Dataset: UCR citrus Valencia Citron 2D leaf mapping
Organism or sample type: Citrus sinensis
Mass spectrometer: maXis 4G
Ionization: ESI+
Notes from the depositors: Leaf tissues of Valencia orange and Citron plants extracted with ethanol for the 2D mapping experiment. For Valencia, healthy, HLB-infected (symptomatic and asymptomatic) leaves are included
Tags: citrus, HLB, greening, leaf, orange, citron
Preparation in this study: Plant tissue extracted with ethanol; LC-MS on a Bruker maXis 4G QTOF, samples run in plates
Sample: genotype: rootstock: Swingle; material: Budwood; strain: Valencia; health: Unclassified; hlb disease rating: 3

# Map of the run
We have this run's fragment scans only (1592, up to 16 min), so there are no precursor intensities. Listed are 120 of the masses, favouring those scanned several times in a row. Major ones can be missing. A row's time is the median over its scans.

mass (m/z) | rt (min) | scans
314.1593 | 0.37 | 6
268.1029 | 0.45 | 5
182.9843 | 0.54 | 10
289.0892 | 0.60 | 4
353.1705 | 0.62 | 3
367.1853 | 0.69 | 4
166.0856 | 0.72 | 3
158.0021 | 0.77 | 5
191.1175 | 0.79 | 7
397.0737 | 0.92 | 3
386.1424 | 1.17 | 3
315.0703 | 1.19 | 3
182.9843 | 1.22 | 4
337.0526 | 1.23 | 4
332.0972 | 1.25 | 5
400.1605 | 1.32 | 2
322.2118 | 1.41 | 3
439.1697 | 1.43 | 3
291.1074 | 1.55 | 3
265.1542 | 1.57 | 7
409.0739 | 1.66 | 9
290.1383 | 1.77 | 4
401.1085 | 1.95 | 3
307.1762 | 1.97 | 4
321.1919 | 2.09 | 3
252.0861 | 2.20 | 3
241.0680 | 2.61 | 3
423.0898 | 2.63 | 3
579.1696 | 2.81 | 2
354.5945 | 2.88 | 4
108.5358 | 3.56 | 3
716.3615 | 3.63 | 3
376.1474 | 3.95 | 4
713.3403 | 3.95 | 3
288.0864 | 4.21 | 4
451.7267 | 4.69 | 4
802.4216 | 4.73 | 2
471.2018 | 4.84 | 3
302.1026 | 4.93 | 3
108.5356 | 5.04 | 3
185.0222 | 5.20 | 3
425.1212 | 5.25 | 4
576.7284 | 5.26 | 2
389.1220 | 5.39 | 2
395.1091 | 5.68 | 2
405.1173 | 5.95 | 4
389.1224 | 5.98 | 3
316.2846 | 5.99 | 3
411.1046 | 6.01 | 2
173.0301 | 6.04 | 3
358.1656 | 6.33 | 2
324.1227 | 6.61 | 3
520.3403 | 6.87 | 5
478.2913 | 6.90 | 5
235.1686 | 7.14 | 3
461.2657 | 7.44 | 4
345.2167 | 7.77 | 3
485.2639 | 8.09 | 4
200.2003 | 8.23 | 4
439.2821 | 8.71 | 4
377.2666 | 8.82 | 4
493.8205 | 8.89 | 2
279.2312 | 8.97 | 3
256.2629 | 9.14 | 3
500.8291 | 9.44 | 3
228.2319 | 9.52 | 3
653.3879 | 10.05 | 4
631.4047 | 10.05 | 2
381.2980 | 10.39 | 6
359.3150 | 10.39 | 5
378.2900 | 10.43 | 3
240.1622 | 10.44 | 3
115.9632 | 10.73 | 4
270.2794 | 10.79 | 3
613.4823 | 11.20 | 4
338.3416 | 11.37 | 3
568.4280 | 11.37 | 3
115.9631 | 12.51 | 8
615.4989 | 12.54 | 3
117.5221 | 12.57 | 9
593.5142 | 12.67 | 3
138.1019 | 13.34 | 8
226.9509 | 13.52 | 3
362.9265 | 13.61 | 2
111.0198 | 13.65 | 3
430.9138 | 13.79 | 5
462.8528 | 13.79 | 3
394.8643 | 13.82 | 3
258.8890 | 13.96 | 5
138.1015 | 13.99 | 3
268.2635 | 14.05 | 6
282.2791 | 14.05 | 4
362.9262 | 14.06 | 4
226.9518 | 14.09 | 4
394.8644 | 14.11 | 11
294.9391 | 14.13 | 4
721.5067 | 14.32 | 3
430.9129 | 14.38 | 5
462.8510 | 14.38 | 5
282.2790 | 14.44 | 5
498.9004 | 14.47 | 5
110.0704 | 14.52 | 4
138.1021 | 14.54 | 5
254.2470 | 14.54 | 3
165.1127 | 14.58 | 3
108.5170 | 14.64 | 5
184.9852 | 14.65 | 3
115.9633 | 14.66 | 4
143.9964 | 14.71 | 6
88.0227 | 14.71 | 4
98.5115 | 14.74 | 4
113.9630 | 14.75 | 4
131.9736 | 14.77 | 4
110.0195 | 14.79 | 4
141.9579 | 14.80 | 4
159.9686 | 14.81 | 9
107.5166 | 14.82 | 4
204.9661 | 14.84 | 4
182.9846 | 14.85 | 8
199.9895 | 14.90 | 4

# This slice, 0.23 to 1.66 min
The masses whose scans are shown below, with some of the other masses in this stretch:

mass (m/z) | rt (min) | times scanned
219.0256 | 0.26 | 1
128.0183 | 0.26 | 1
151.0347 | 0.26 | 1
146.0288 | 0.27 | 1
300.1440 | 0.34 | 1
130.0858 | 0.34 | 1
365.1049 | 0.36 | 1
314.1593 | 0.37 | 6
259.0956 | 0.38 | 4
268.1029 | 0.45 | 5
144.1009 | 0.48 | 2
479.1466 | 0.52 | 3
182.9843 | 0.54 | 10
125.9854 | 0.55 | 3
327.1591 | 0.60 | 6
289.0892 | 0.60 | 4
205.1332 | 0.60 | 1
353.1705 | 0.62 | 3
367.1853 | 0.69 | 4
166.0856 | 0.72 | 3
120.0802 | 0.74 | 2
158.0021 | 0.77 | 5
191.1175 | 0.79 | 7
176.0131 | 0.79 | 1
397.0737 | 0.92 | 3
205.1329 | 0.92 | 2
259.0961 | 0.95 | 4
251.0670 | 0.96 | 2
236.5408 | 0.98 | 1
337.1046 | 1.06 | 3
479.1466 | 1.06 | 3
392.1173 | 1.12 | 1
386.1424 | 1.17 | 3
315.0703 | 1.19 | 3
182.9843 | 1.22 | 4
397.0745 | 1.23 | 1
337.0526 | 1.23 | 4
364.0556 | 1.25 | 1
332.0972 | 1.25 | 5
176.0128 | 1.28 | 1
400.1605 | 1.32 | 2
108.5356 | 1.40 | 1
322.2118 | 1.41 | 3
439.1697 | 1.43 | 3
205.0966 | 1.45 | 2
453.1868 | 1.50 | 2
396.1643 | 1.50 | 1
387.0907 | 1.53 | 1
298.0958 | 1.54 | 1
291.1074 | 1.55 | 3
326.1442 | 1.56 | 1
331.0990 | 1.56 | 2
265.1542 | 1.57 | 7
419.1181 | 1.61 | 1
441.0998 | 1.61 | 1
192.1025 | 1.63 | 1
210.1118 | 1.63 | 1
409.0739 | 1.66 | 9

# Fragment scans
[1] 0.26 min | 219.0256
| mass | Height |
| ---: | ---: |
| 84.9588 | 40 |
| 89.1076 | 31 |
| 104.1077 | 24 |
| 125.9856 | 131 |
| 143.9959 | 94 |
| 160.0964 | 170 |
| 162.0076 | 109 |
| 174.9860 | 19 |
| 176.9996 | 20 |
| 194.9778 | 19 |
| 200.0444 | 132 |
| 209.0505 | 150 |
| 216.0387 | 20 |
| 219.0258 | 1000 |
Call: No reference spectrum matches. No confident formula.

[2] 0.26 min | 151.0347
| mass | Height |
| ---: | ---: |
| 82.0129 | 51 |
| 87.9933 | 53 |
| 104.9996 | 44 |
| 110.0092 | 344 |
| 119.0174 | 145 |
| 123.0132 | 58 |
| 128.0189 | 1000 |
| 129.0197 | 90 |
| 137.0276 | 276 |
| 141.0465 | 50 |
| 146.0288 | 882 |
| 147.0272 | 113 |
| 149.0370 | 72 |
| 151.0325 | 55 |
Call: Probably not a sample metabolite as such: magnesium adduct ion, MgC5H7N2O2+. Confidence 0.56.

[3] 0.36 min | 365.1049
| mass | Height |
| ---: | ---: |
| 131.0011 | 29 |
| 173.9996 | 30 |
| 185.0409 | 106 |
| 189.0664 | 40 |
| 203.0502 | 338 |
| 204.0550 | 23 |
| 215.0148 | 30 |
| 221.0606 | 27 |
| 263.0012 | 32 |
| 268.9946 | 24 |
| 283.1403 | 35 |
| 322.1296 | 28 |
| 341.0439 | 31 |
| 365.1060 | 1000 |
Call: Ion formula probably C12H22NaO11+.

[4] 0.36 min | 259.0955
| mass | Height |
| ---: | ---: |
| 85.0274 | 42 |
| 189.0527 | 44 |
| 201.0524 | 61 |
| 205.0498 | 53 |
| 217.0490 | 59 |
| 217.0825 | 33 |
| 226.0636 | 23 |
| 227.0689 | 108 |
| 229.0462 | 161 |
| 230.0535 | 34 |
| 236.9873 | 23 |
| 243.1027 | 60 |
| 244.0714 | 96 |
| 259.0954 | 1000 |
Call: Ion formula probably C15H15O4+. Confidence 0.85.
Peak assignments: m/z 85.0274 C4H5O2+ loss of C11H10O2; m/z 189.0527 C11H9O3+ loss of C4H6O; m/z 205.0498 C11H9O4+ loss of C4H6; m/z 217.0490 C12H9O4+ loss of C3H6; m/z 227.0689 C14H11O3+ loss of CH4O; m/z 259.0954 C15H15O4+ (precursor)

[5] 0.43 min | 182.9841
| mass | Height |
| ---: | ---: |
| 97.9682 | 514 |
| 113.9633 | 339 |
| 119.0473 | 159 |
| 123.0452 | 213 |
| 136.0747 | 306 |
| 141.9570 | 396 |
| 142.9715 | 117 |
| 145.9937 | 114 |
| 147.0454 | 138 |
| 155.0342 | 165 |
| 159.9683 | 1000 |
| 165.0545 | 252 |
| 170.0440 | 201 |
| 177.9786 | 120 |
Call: Likely inorganic or metal-containing ion. A better scan would help confirm this. Confidence 0.78.

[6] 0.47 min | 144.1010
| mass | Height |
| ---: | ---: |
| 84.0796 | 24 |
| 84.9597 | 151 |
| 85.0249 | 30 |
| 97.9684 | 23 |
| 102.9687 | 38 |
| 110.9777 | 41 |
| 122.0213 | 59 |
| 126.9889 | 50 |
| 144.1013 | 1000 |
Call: Ion formula probably C7H14NO2+. A better scan would help confirm this.

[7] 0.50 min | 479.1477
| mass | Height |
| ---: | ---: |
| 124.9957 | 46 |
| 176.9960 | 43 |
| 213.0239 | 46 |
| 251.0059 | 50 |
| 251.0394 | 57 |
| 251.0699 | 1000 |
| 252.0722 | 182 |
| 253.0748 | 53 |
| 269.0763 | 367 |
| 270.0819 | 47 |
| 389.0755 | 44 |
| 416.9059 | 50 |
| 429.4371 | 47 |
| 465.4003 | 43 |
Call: Ion formula C28H24NaO6+; adduct and structure open. A better scan would help confirm this. Confidence 0.97.
Peak assignments: m/z 269.0763 C14H14NaO4+; m/z 389.0755 C24H14NaO4+ loss of C4H10O2

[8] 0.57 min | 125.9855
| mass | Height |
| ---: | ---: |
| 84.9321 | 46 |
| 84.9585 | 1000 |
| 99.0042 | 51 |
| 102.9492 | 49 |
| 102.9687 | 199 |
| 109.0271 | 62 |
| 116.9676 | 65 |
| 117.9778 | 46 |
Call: Probably not a sample metabolite as such: calcium adduct ion, CaC3H4NO2+. Confidence 0.65.

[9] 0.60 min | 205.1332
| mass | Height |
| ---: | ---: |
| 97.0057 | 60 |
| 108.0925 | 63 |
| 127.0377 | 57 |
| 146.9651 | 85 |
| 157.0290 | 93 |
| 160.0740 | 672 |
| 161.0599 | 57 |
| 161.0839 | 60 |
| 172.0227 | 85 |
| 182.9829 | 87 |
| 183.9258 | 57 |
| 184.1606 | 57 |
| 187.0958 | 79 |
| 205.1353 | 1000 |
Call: Ion formula C12H17N2O+; adduct and structure open. A better scan would help confirm this.

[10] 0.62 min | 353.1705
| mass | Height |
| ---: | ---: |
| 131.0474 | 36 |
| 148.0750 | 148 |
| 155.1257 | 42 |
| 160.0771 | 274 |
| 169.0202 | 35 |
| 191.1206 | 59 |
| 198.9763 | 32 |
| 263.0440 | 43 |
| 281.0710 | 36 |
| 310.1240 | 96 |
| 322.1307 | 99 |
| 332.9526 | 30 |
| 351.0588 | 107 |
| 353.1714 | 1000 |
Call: Ion formula C17H25N2O6+; adduct and structure open. A better scan would help confirm this.

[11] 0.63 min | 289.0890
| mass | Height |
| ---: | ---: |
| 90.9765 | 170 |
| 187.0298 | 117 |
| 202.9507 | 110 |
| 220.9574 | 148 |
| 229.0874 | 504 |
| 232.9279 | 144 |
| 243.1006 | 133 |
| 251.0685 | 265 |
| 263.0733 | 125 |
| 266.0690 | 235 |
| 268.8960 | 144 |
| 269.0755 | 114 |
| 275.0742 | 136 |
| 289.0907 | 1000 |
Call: Ion formula C10H18NaO8+; adduct and structure open. A better scan would help confirm this.

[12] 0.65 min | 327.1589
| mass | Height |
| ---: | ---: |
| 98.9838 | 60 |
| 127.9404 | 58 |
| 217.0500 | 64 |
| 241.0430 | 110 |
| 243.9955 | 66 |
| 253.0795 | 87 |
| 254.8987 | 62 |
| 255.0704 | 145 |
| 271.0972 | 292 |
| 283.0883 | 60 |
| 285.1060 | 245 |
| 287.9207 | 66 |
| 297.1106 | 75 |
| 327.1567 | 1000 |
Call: Ion formula probably C20H23O4+.

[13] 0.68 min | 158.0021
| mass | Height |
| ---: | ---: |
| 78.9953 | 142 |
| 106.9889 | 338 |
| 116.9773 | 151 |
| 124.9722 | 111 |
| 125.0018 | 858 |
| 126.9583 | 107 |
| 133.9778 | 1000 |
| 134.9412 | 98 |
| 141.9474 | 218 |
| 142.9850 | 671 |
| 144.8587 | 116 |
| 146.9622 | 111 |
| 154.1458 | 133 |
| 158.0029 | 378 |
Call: Likely inorganic or metal-containing ion. Confidence 0.80.

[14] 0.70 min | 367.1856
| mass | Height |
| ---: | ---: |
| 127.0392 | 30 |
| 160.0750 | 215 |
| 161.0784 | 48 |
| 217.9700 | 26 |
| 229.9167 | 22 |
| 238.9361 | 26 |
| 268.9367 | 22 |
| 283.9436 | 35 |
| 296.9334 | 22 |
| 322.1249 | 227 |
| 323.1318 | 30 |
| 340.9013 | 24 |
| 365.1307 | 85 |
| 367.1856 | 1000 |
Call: Ion formula C18H27N2O6+; adduct and structure open. A better scan would help confirm this.

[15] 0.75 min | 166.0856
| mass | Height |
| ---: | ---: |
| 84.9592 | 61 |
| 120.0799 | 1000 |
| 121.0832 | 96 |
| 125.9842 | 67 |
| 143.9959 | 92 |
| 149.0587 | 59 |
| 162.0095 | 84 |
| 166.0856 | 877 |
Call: Likely Phenylalanine, NC(Cc1ccccc1)C(=O)O (C9H11NO2, [M+H]+). A better scan would help confirm this. Confidence 0.81.
Peak assignments: m/z 120.0799 C8H10N+ phenylalanine immonium; m/z 149.0587 C9H9O2+ loss of NH3; m/z 166.0856 C9H12NO2+ (precursor)
Chance of each structure for C9H11NO2 [M+H]+: 0.81 Phenylalanine, NC(Cc1ccccc1)C(=O)O; 0.19 none of these

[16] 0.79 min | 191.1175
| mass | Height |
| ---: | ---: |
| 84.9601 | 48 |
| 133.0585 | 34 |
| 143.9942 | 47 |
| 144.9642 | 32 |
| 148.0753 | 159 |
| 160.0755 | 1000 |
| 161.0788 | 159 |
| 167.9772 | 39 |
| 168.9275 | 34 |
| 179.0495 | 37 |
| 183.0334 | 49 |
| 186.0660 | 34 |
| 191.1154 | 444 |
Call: Likely formula C11H14N2O ([M+H]+, ion C11H15N2O+). A better scan would help confirm this. Confidence 0.93.
Peak assignments: m/z 148.0753 C9H10NO+ loss of C2H5N; m/z 160.0755 C10H10NO+ loss of CH5N
Chance of each structure for C11H14N2O [M+H]+: 0.22 N-Methylserotonin, CNCCc1c[nH]c2ccc(O)cc12; 0.06 Norpsilocin, CNCCc1c[nH]c2cccc(O)c12; 0.04 alline, CN1CCC2(O)c3ccccc3NC12; 0.68 none of these

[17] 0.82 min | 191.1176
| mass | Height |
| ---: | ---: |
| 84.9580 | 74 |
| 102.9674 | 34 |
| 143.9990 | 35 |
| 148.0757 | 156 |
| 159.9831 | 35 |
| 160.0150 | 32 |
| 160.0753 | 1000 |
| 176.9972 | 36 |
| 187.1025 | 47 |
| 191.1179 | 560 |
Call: Likely formula C11H14N2O ([M+H]+, ion C11H15N2O+). A better scan would help confirm this. Confidence 0.93.
Peak assignments: m/z 148.0757 C9H10NO+ loss of C2H5N; m/z 160.0753 C10H10NO+ loss of CH5N; m/z 191.1179 C11H15N2O+ (precursor)
Chance of each structure for C11H14N2O [M+H]+: 0.22 N-Methylserotonin, CNCCc1c[nH]c2ccc(O)cc12; 0.06 Norpsilocin, CNCCc1c[nH]c2cccc(O)c12; 0.04 alline, CN1CCC2(O)c3ccccc3NC12; 0.68 none of these

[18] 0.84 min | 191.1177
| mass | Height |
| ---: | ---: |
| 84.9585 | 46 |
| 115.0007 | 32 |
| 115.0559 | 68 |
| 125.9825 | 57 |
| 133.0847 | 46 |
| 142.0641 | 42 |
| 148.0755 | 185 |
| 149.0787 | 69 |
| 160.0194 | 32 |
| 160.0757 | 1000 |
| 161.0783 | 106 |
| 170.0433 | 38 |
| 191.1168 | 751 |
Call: Likely formula C11H14N2O ([M+H]+, ion C11H15N2O+). Confidence 0.93. Class: Indoles and derivatives. A better scan would help confirm this.
Peak assignments: m/z 142.0641 C10H8N+; m/z 148.0755 C9H10NO+ loss of C2H5N; m/z 160.0757 C10H10NO+ loss of CH5N; m/z 191.1168 C11H15N2O+ (precursor)
Chance of each structure for C11H14N2O [M+H]+: 0.22 N-Methylserotonin, CNCCc1c[nH]c2ccc(O)cc12; 0.06 Norpsilocin, CNCCc1c[nH]c2cccc(O)c12; 0.04 alline, CN1CCC2(O)c3ccccc3NC12; 0.68 none of these

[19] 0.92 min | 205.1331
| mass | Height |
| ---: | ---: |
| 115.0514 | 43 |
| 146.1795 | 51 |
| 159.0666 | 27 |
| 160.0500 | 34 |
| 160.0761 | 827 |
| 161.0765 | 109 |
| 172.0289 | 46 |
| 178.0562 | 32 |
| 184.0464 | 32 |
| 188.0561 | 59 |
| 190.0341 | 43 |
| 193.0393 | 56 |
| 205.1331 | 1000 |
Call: Likely formula C12H16N2O ([M+H]+, ion C12H17N2O+). Confidence 0.91. Class: Indoles and derivatives. A better scan would help confirm this.
Peak assignments: m/z 160.0761 C10H10NO+ loss of C2H7N; m/z 205.1331 C12H17N2O+ (precursor)
Chance of each structure for C12H16N2O [M+H]+: 0.26 Bufotenine, CN(C)CCc1c[nH]c2ccc(O)cc12; 0.08 Psilocin, CN(C)CCc1c[nH]c2cccc(O)c12; 0.66 none of these

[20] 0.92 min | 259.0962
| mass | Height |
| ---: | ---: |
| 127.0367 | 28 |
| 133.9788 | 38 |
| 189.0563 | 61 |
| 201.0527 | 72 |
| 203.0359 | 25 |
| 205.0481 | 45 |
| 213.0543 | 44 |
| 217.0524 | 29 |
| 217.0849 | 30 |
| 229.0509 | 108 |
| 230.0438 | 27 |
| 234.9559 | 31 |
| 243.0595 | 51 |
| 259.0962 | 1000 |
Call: Ion formula C15H15O4+; adduct and structure open.

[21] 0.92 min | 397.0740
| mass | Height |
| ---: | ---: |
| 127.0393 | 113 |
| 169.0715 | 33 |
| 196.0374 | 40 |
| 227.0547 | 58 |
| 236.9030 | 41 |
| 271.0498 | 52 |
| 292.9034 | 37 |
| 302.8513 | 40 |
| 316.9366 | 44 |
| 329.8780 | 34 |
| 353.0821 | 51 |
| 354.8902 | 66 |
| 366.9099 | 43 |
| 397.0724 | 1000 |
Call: Ion formula probably C15H18NaO11+. This ion alone may not settle the call.

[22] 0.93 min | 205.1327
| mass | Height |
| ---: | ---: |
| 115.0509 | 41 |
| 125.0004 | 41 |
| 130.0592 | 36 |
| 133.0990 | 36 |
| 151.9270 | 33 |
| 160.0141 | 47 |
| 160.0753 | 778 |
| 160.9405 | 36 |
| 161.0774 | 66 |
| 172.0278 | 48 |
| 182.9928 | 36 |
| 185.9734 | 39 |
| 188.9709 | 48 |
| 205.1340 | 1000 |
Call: Likely formula C12H16N2O ([M+H]+, ion C12H17N2O+). Confidence 0.79. Class: Indoles and derivatives.
Peak assignments: m/z 160.0753 C10H10NO+ loss of C2H7N; m/z 205.1340 C12H17N2O+ (precursor)

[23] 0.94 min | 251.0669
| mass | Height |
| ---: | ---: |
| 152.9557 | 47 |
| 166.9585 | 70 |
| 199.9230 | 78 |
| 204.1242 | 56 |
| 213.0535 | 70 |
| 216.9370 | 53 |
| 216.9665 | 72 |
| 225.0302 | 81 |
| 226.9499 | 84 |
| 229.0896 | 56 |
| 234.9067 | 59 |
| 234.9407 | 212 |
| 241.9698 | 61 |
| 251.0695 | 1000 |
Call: Ion formula C14H12NaO3+; adduct and structure open. This ion alone may not settle the call.

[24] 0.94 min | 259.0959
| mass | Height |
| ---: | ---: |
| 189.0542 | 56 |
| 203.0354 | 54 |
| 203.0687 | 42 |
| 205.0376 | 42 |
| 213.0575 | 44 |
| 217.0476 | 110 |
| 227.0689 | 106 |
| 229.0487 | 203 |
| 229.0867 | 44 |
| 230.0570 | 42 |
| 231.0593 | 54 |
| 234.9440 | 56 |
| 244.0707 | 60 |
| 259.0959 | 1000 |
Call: Likely formula C15H14O4 ([M+H]+, ion C15H15O4+). Confidence 0.82.
Peak assignments: m/z 189.0542 C11H9O3+ loss of C4H6O; m/z 203.0354 C11H7O4+ loss of C4H8; m/z 203.0687 C12H11O3+ loss of C3H4O; m/z 217.0476 C12H9O4+ loss of C3H6; m/z 227.0689 C14H11O3+ loss of CH4O; m/z 229.0487 C13H9O4+ loss of C2H6; m/z 229.0867 C14H13O3+ loss of CH2O; m/z 259.0959 C15H15O4+ (precursor)
Chance of each structure for C15H14O4 [M+H]+: 0.06 5-Methoxyseselin, COc1cc2c(c3oc(=O)ccc13)C=CC(C)(C)O2; 0.04 6-methoxy-8,8-dimethyl-2H,8H-pyrano[3,2-g]chromen-2-one, COC1=CC(C)(C)Oc2cc3oc(=O)ccc3cc21; 0.04 Alloxanthoxyletin, COc1cc2oc(=O)ccc2c2c1C=CC(C)(C)O2; 0.04 Xanthoxyletin, COc1c2c(cc3oc(=O)ccc13)OC(C)(C)C=C2; 0.82 none of these

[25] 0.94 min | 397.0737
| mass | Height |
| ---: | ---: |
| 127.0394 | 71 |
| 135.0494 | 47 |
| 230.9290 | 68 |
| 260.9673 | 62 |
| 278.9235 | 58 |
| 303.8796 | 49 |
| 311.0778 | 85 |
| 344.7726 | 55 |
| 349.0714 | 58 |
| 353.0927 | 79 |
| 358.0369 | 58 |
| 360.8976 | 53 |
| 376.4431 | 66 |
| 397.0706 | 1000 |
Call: Ion formula probably C15H18NaO11+. This ion alone may not settle the call.

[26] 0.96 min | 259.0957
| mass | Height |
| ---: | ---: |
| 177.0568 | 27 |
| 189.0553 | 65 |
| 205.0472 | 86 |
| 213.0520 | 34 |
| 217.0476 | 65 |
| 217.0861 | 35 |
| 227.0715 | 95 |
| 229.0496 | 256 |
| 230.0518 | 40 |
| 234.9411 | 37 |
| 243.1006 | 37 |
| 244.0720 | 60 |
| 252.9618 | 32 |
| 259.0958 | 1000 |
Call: Likely formula C15H14O4 ([M+H]+, ion C15H15O4+). Confidence 0.79.
Peak assignments: m/z 189.0553 C11H9O3+ loss of C4H6O; m/z 217.0476 C12H9O4+ loss of C3H6; m/z 217.0861 C13H13O3+ loss of C2H2O; m/z 227.0715 C14H11O3+ loss of CH4O; m/z 229.0496 C13H9O4+ loss of C2H6; m/z 259.0958 C15H15O4+ (precursor)

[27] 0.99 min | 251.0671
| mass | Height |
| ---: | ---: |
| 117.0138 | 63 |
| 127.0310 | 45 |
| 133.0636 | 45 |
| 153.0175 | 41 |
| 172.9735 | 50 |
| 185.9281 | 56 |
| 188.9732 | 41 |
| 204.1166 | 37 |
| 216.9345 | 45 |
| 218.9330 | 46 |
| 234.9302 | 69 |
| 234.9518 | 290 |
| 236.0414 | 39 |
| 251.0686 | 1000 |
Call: Ion formula probably C14H12NaO3+. This ion alone may not settle the call.

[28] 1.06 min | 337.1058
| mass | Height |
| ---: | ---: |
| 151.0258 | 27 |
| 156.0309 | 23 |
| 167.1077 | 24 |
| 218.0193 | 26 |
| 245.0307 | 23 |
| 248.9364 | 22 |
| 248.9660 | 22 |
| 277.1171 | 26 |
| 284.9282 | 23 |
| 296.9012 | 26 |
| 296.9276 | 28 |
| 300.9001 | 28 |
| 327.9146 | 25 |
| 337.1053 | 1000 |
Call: Ion formula probably C18H18NaO5+. This ion alone may not settle the call.

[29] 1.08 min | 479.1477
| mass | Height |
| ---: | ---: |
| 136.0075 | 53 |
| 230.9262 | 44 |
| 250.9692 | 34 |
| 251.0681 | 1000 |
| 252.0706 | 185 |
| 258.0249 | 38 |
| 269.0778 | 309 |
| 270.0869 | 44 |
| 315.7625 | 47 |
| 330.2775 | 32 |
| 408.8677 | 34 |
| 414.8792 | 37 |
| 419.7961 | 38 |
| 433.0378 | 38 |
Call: Ion formula C28H24NaO6+; adduct and structure open. A better scan would help confirm this. Confidence 0.97.
Peak assignments: m/z 269.0778 C14H14NaO4+

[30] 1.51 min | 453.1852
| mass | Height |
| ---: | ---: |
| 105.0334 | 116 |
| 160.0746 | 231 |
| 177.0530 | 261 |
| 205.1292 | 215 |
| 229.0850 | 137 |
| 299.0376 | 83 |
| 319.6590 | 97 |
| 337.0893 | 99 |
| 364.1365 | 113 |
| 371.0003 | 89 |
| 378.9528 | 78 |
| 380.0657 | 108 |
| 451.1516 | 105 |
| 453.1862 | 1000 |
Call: Likely formula C21H28N2O9 ([M+H]+, ion C21H29N2O9+). A better scan would help confirm this. Confidence 0.85.
Peak assignments: m/z 105.0334 C7H5O+; m/z 160.0746 C10H10NO+; m/z 177.0530 C10H9O3+; m/z 229.0850 C14H13O3+; m/z 299.0376 C12H11O9+ loss of C9H18N2; m/z 337.0893 C16H17O8+ loss of C5H12N2O; m/z 364.1365 C18H22NO7+ loss of C3H7NO2; m/z 453.1862 C21H29N2O9+ (precursor)
Chance of each structure for C21H28N2O9 [M+H]+: 0.10 CN(C)CCc1c[nH]c2ccc(OC3OC(COC(=O)CC(=O)O)C(O)C(O)C3O)cc12 (in silico); 0.05 CN(C)CCc1c[nH]c2cccc(OC3OC(COC(=O)CC(=O)O)C(O)C(O)C3O)c12 (in silico); 0.85 none of these

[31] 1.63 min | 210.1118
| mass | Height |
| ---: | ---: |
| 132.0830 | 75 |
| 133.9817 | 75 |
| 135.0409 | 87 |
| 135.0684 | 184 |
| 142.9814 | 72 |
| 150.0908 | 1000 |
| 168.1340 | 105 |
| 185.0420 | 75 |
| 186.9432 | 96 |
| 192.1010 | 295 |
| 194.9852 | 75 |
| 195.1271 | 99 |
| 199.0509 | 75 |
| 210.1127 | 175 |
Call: Likely formula C11H15NO3 ([M+H]+, ion C11H16NO3+). Confidence 0.81.
Peak assignments: m/z 150.0908 C9H12NO+ loss of C2H4O2; m/z 192.1010 C11H14NO2+ loss of H2O; m/z 210.1127 C11H16NO3+ (precursor)
Chance of each structure for C11H15NO3 [M+H]+: 0.19 CC(=O)N(C)CC(O)c1cccc(O)c1; 0.81 none of these

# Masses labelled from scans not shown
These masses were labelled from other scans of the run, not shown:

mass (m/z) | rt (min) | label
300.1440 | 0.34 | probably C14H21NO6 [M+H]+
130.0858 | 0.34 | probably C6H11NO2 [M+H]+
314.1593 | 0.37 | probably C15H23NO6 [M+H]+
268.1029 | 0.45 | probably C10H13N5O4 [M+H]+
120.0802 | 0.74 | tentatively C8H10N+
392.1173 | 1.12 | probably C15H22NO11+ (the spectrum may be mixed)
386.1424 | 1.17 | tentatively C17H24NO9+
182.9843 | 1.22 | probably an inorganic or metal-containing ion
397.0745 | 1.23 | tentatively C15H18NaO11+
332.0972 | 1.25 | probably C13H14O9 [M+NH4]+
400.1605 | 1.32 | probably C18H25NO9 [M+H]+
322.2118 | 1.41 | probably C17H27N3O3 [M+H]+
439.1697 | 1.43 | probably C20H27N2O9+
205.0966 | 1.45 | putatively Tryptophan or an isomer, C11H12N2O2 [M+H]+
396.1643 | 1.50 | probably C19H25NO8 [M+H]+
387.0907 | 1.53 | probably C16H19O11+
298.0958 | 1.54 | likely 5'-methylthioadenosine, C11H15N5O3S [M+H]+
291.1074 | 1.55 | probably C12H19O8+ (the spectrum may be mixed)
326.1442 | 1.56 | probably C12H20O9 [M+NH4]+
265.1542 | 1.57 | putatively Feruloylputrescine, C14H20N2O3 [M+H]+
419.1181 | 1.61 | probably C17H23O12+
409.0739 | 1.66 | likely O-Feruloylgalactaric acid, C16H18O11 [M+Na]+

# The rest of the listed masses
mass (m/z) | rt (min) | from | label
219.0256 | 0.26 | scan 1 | no label
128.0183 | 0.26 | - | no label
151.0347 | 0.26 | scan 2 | probably a magnesium adduct ion
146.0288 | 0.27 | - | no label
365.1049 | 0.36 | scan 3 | tentatively C12H22NaO11+
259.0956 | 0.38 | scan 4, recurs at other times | tentatively C15H15O4+ (perhaps background, or a peak's tail)
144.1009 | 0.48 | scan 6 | tentatively C7H14NO2+
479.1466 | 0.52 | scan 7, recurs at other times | probably C28H24NaO6+ (perhaps background, or a peak's tail)
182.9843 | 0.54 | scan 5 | probably an inorganic or metal-containing ion
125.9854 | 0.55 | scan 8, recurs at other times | probably a calcium adduct ion (perhaps background, or a peak's tail)
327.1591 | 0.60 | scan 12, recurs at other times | tentatively C20H23O4+ (perhaps background, or a peak's tail)
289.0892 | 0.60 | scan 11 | probably C10H18NaO8+
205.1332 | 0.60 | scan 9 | probably C12H17N2O+
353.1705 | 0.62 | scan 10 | probably C17H25N2O6+
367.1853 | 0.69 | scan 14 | probably C18H27N2O6+
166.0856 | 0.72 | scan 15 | likely Phenylalanine, C9H11NO2 [M+H]+
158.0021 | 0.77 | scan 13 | probably an inorganic or metal-containing ion
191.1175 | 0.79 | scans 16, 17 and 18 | probably C11H14N2O [M+H]+
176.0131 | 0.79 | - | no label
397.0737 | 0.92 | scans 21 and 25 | tentatively C15H18NaO11+
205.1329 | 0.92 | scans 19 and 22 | probably C12H16N2O [M+H]+
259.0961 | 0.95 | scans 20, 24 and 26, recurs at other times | probably C15H14O4 [M+H]+ (perhaps background, or a peak's tail)
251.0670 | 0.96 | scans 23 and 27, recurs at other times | probably C14H12NaO3+ (perhaps background, or a peak's tail)
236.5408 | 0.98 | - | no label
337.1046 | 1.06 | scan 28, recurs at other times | tentatively C18H18NaO5+ (perhaps background, or a peak's tail)
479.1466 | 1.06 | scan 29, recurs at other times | probably C28H24NaO6+ (perhaps background, or a peak's tail)
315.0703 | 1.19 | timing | probably [M+H]+ of the molecule that gives 332.0972 (C13H14O9)
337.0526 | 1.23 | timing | probably [M+Na]+ of the molecule that gives 332.0972 (C13H14O9)
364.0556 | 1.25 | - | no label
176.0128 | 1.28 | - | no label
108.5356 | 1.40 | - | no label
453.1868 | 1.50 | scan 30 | probably C21H28N2O9 [M+H]+
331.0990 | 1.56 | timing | probably [M+Na]+ of the molecule that gives 326.1442 (C12H20O9)
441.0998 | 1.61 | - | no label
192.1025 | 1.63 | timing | probably [M+H-H2O]+ of the molecule that gives 210.1118 (C11H15NO3)
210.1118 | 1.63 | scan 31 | probably C11H15NO3 [M+H]+

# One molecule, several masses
- At 1.25 min, 3 masses probably come from one molecule, C13H14O9: 332.0972 [M+NH4]+, 315.0703 [M+H]+ and 337.0526 [M+Na]+.
- At 1.56 min, 2 masses probably come from one molecule, C12H20O9: 326.1442 [M+NH4]+ and 331.0990 [M+Na]+.
- At 1.63 min, 2 masses probably come from one molecule, C11H15NO3: 210.1118 [M+H]+ and 192.1025 [M+H-H2O]+.